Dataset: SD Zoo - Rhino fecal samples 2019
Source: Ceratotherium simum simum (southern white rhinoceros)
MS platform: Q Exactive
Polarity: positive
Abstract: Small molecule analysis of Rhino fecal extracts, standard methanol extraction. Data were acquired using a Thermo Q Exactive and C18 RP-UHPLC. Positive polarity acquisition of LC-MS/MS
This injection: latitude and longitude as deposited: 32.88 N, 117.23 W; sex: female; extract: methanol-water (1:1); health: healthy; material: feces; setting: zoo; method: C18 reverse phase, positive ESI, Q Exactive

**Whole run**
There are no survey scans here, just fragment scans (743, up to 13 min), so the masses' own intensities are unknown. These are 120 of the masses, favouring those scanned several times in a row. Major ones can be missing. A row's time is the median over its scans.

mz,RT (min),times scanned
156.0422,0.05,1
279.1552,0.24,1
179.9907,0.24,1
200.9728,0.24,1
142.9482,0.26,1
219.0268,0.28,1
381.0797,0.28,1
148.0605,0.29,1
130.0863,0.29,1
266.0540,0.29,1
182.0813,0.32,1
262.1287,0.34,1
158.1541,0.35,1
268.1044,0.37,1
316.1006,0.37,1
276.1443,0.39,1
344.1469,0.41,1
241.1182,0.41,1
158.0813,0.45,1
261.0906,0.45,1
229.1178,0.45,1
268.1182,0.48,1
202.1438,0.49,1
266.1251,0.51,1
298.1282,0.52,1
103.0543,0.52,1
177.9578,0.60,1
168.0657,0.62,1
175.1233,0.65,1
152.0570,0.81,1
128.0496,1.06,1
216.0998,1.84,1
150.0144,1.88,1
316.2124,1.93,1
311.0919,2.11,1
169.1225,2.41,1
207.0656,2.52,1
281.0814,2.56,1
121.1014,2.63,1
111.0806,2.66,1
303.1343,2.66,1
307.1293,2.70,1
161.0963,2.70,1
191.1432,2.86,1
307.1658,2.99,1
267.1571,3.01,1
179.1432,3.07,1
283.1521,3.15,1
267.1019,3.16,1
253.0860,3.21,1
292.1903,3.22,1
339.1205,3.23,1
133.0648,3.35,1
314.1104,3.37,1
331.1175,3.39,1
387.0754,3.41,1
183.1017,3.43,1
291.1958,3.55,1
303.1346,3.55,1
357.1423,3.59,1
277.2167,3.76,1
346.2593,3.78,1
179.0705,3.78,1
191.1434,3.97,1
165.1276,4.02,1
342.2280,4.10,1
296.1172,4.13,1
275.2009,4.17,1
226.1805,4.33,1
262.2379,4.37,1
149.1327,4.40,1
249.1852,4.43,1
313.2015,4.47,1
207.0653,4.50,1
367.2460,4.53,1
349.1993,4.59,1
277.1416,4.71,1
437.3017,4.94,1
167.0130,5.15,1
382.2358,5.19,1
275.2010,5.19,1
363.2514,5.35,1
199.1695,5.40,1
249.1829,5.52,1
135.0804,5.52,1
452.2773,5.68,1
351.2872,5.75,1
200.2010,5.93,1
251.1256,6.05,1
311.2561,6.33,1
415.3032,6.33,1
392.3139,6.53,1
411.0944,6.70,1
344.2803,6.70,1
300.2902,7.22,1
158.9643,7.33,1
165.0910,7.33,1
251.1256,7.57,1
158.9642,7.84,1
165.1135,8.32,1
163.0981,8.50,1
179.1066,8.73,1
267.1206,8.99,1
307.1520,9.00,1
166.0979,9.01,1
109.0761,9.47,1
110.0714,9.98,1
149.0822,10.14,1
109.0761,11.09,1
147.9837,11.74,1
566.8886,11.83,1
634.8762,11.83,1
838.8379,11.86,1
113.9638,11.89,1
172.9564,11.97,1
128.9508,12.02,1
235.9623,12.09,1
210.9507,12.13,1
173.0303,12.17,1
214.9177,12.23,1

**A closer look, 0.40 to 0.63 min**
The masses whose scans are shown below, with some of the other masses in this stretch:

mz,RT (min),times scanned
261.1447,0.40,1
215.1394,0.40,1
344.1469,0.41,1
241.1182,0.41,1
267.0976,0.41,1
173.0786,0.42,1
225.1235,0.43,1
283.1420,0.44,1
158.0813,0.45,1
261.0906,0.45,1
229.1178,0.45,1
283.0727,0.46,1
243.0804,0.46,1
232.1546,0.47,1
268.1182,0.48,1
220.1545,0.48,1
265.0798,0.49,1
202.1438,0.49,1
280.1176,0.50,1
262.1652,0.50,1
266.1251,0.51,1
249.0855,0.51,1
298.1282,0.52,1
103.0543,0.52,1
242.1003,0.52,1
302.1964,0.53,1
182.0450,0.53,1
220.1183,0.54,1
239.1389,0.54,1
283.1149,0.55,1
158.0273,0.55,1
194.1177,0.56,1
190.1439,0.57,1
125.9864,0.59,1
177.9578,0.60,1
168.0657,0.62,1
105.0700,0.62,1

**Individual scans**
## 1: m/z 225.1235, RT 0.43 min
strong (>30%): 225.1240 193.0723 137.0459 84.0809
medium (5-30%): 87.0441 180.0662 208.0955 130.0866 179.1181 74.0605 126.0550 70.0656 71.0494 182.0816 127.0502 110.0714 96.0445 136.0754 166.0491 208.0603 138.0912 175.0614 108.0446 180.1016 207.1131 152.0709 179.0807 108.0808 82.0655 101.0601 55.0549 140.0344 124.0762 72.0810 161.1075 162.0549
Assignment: Assigned product ions: 180.0662 C9H10NO3+, 87.0441 C4H7O2+, 84.0809 C5H10N+. Ion formula probably C11H17N2O3+.

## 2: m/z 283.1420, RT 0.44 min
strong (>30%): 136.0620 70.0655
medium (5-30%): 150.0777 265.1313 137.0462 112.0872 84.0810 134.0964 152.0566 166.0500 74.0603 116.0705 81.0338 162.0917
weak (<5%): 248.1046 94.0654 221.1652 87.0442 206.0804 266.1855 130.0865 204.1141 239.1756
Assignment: The ion is C15H20N2NaO2+. This ion alone may not settle the call.

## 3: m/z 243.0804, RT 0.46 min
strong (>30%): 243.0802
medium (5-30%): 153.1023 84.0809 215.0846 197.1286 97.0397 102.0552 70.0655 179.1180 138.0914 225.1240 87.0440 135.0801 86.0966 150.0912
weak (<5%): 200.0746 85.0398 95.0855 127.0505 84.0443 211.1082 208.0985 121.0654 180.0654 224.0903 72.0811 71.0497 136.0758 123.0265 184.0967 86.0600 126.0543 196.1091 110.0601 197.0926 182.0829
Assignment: C10H15N2O3S+; most likely C10H14N2O3S as [M+H]+. No structure assigned. A better scan would help confirm this.
Candidates for C10H14N2O3S [M+H]+, with the chance of each:
alpha-Dehydrobiotin, O=C(O)C=CCCC1SCC2NC(=O)NC21 18%
something else 82%

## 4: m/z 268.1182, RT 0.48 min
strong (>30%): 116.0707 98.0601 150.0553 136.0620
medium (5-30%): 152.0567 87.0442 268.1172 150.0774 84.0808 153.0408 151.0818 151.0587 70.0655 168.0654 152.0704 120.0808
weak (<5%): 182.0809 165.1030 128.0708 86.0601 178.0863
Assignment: Ion formula probably C13H18NO5+. This ion alone may not settle the call.

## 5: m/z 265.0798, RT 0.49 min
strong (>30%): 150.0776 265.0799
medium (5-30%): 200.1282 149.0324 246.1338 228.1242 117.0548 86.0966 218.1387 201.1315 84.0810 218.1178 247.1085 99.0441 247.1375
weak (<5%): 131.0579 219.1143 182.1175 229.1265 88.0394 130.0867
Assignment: [M+Na]+ of C10H14N2O5, probably Thymidine, Cc1cn(C2CC(O)C(CO)O2)c(=O)[nH]c1=O. Likely class: Pyrimidine nucleosides.
Candidates for C10H14N2O5 [M+Na]+, with the chance of each:
Thymidine, Cc1cn(C2CC(O)C(CO)O2)c(=O)[nH]c1=O 75%
something else 25%

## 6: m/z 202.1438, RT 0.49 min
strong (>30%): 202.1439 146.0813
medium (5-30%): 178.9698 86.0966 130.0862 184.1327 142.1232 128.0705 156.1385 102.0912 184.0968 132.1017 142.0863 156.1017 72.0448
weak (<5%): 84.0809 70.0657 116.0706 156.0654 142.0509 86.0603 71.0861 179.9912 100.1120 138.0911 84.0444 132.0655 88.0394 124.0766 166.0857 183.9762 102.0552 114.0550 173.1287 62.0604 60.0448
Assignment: Peaks explained: 184.1327 C10H18NO2+, 146.0813 C6H12NO3+, 130.0862 C6H12NO2+, 86.0966 C5H12N+. C10H20NO3+; most likely C10H19NO3 as [M+H]+. No structure assigned.

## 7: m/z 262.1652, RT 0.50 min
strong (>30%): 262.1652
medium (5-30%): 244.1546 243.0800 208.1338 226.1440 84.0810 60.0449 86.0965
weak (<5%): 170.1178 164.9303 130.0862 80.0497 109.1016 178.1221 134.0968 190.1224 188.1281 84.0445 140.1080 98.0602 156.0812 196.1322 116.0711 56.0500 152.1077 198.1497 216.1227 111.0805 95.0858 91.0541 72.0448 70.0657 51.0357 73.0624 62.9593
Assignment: Ion formula probably C12H24NO5+.

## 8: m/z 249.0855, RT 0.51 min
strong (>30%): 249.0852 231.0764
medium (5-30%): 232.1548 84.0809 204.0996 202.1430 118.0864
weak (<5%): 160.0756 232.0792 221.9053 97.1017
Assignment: The ion is C10H14N2NaO4+. This ion alone may not settle the call.

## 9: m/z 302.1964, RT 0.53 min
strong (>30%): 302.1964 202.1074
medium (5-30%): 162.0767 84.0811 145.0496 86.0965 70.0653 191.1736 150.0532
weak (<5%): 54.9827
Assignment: Fragment formulas: 202.1074 C9H16NO4+, 162.0767 C6H12NO4+. [M+H]+ of C15H27NO5, probably CC1(C)CC(O)CC(C)(C)N1CCOC(=O)CCC(=O)O.
Candidates for C15H27NO5 [M+H]+, with the chance of each:
CC1(C)CC(O)CC(C)(C)N1CCOC(=O)CCC(=O)O 71%
something else 29%

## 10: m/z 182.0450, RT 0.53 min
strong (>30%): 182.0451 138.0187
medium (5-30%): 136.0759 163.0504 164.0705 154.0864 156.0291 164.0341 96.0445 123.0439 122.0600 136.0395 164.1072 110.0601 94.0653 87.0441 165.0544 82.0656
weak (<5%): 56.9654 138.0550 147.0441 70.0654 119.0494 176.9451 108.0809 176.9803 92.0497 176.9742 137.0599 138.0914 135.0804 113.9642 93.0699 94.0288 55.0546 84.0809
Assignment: Ion formula probably C8H8NO4+.

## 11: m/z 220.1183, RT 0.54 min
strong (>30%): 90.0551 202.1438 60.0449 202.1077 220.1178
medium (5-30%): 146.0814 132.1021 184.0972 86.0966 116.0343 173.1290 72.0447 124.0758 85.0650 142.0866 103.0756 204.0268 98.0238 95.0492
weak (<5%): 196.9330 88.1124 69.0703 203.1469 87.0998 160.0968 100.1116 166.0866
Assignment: [M+H]+ of C9H17NO5, probably pantothenic acid, CC(C)(CO)C(O)C(=O)NCCC(=O)O.
Candidates for C9H17NO5 [M+H]+, with the chance of each:
pantothenic acid, CC(C)(CO)C(O)C(=O)NCCC(=O)O 83%
something else 17%

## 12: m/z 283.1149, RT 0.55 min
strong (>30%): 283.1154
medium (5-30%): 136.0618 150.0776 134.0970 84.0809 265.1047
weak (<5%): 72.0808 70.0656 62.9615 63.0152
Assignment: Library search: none. Ranked ion formulas (unconfirmed): C10H15N6O4+ 0.70. The first would be C10H14N6O4 as [M+H]+. Neutral losses: H2O to 265.1047. By mass alone: 150.0776 C6H8N5+, 136.0618 C5H6N5+, 84.0809 C5H10N+, 72.0808 C4H10N+, 70.0656 C4H8N+. Possible markers: 136.0618 (protonated adenine), 84.0809 (lysine or pipecolate immonium), 70.0656 (proline immonium).

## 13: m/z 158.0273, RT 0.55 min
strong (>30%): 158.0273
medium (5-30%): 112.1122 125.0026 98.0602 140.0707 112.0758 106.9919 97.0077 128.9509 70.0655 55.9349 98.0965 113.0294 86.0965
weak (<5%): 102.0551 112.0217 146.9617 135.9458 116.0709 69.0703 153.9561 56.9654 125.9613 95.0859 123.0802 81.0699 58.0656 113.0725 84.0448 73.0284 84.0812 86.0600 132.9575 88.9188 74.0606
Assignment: Ion formula probably C6H8NO2S+. This spectrum alone may not be enough to confirm it.

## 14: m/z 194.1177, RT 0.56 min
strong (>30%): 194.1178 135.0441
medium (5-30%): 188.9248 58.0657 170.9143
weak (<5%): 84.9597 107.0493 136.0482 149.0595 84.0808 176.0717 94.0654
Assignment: Tentatively (4-carboxyphenyl)methyl-trimethylazanium, C[N+](C)(C)Cc1ccc(C(=O)O)cc1 (C11H16NO2, [M]+).
Candidates for C11H16NO2 [M]+, with the chance of each:
(4-carboxyphenyl)methyl-trimethylazanium, C[N+](C)(C)Cc1ccc(C(=O)O)cc1 67%
(3-carboxyphenyl)methyl-trimethylazanium, C[N+](C)(C)Cc1cccc(C(=O)O)c1 3%
something else 30%

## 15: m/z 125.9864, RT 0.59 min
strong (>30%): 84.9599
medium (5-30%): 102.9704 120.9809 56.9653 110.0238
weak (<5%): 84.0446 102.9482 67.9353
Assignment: Reads as calcium adduct ion (CaC3H4NO2+).

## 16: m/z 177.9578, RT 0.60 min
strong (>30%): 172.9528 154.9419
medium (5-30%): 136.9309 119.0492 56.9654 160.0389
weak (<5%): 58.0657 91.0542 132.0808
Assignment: Likely inorganic or metal-containing ion.

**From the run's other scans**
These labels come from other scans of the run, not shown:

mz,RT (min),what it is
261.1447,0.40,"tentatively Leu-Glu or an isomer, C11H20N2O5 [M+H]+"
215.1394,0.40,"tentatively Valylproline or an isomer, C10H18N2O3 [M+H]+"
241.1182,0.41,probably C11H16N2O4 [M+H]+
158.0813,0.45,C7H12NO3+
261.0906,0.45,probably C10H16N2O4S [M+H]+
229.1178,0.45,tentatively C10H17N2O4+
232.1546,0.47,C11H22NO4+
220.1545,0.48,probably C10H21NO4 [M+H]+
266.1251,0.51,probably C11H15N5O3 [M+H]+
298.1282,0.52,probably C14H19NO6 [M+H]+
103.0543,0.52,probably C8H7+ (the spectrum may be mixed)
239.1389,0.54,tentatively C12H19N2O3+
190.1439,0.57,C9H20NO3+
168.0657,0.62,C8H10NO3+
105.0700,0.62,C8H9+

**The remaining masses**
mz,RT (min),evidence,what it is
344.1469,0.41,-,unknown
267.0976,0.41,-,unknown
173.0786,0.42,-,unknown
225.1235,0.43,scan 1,tentatively C11H17N2O3+
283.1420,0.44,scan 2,probably C15H20N2NaO2+
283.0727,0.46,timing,probably [M+Na]+ of the molecule that gives 261.0906 (C10H16N2O4S)
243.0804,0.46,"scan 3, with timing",probably [M+H-H2O]+ of the molecule that gives 261.0906 (C10H16N2O4S)
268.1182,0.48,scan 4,tentatively C13H18NO5+
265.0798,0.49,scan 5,"likely Thymidine, C10H14N2O5 [M+Na]+"
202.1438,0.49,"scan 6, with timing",probably [M+H-H2O]+ of the molecule that gives 220.1545 (C10H21NO4)
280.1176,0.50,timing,probably [M+H-H2O]+ of the molecule that gives 298.1282 (C14H19NO6)
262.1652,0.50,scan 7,tentatively C12H24NO5+
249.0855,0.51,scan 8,probably C10H14N2NaO4+
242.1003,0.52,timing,probably [M+Na]+ of the molecule that gives 220.1183 (likely pantothenic acid)
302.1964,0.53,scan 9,"likely CC1(C)CC(O)CC(C)(C)N1CCOC(=O)CCC(=O)O, C15H27NO5 [M+H]+, usually a lab contaminant"
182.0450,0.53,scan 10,tentatively C8H8NO4+
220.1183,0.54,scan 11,"likely pantothenic acid, C9H17NO5 [M+H]+"
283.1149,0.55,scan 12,unknown
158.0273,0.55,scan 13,tentatively C6H8NO2S+
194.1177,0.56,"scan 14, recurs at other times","tentatively (4-carboxyphenyl)methyl-trimethylazanium, C11H16NO2 [M]+, usually a lab contaminant (perhaps background, or a peak's tail)"
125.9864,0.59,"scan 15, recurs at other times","probably a calcium adduct ion (perhaps background, or a peak's tail)"
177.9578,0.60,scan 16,probably an inorganic or metal-containing ion

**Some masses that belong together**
- At 0.45 min, 3 masses probably come from one molecule, C10H16N2O4S: 261.0906 [M+H]+, 283.0727 [M+Na]+ and 243.0804 [M+H-H2O]+.
- At 0.48 min, 2 masses probably come from one molecule, C10H21NO4: 220.1545 [M+H]+ and 202.1438 [M+H-H2O]+.
- At 0.52 min, 2 masses probably come from one molecule, C14H19NO6: 298.1282 [M+H]+ and 280.1176 [M+H-H2O]+.
- At 0.54 min, 2 masses probably come from one molecule, likely pantothenic acid (C9H17NO5): 220.1183 [M+H]+ and 242.1003 [M+Na]+.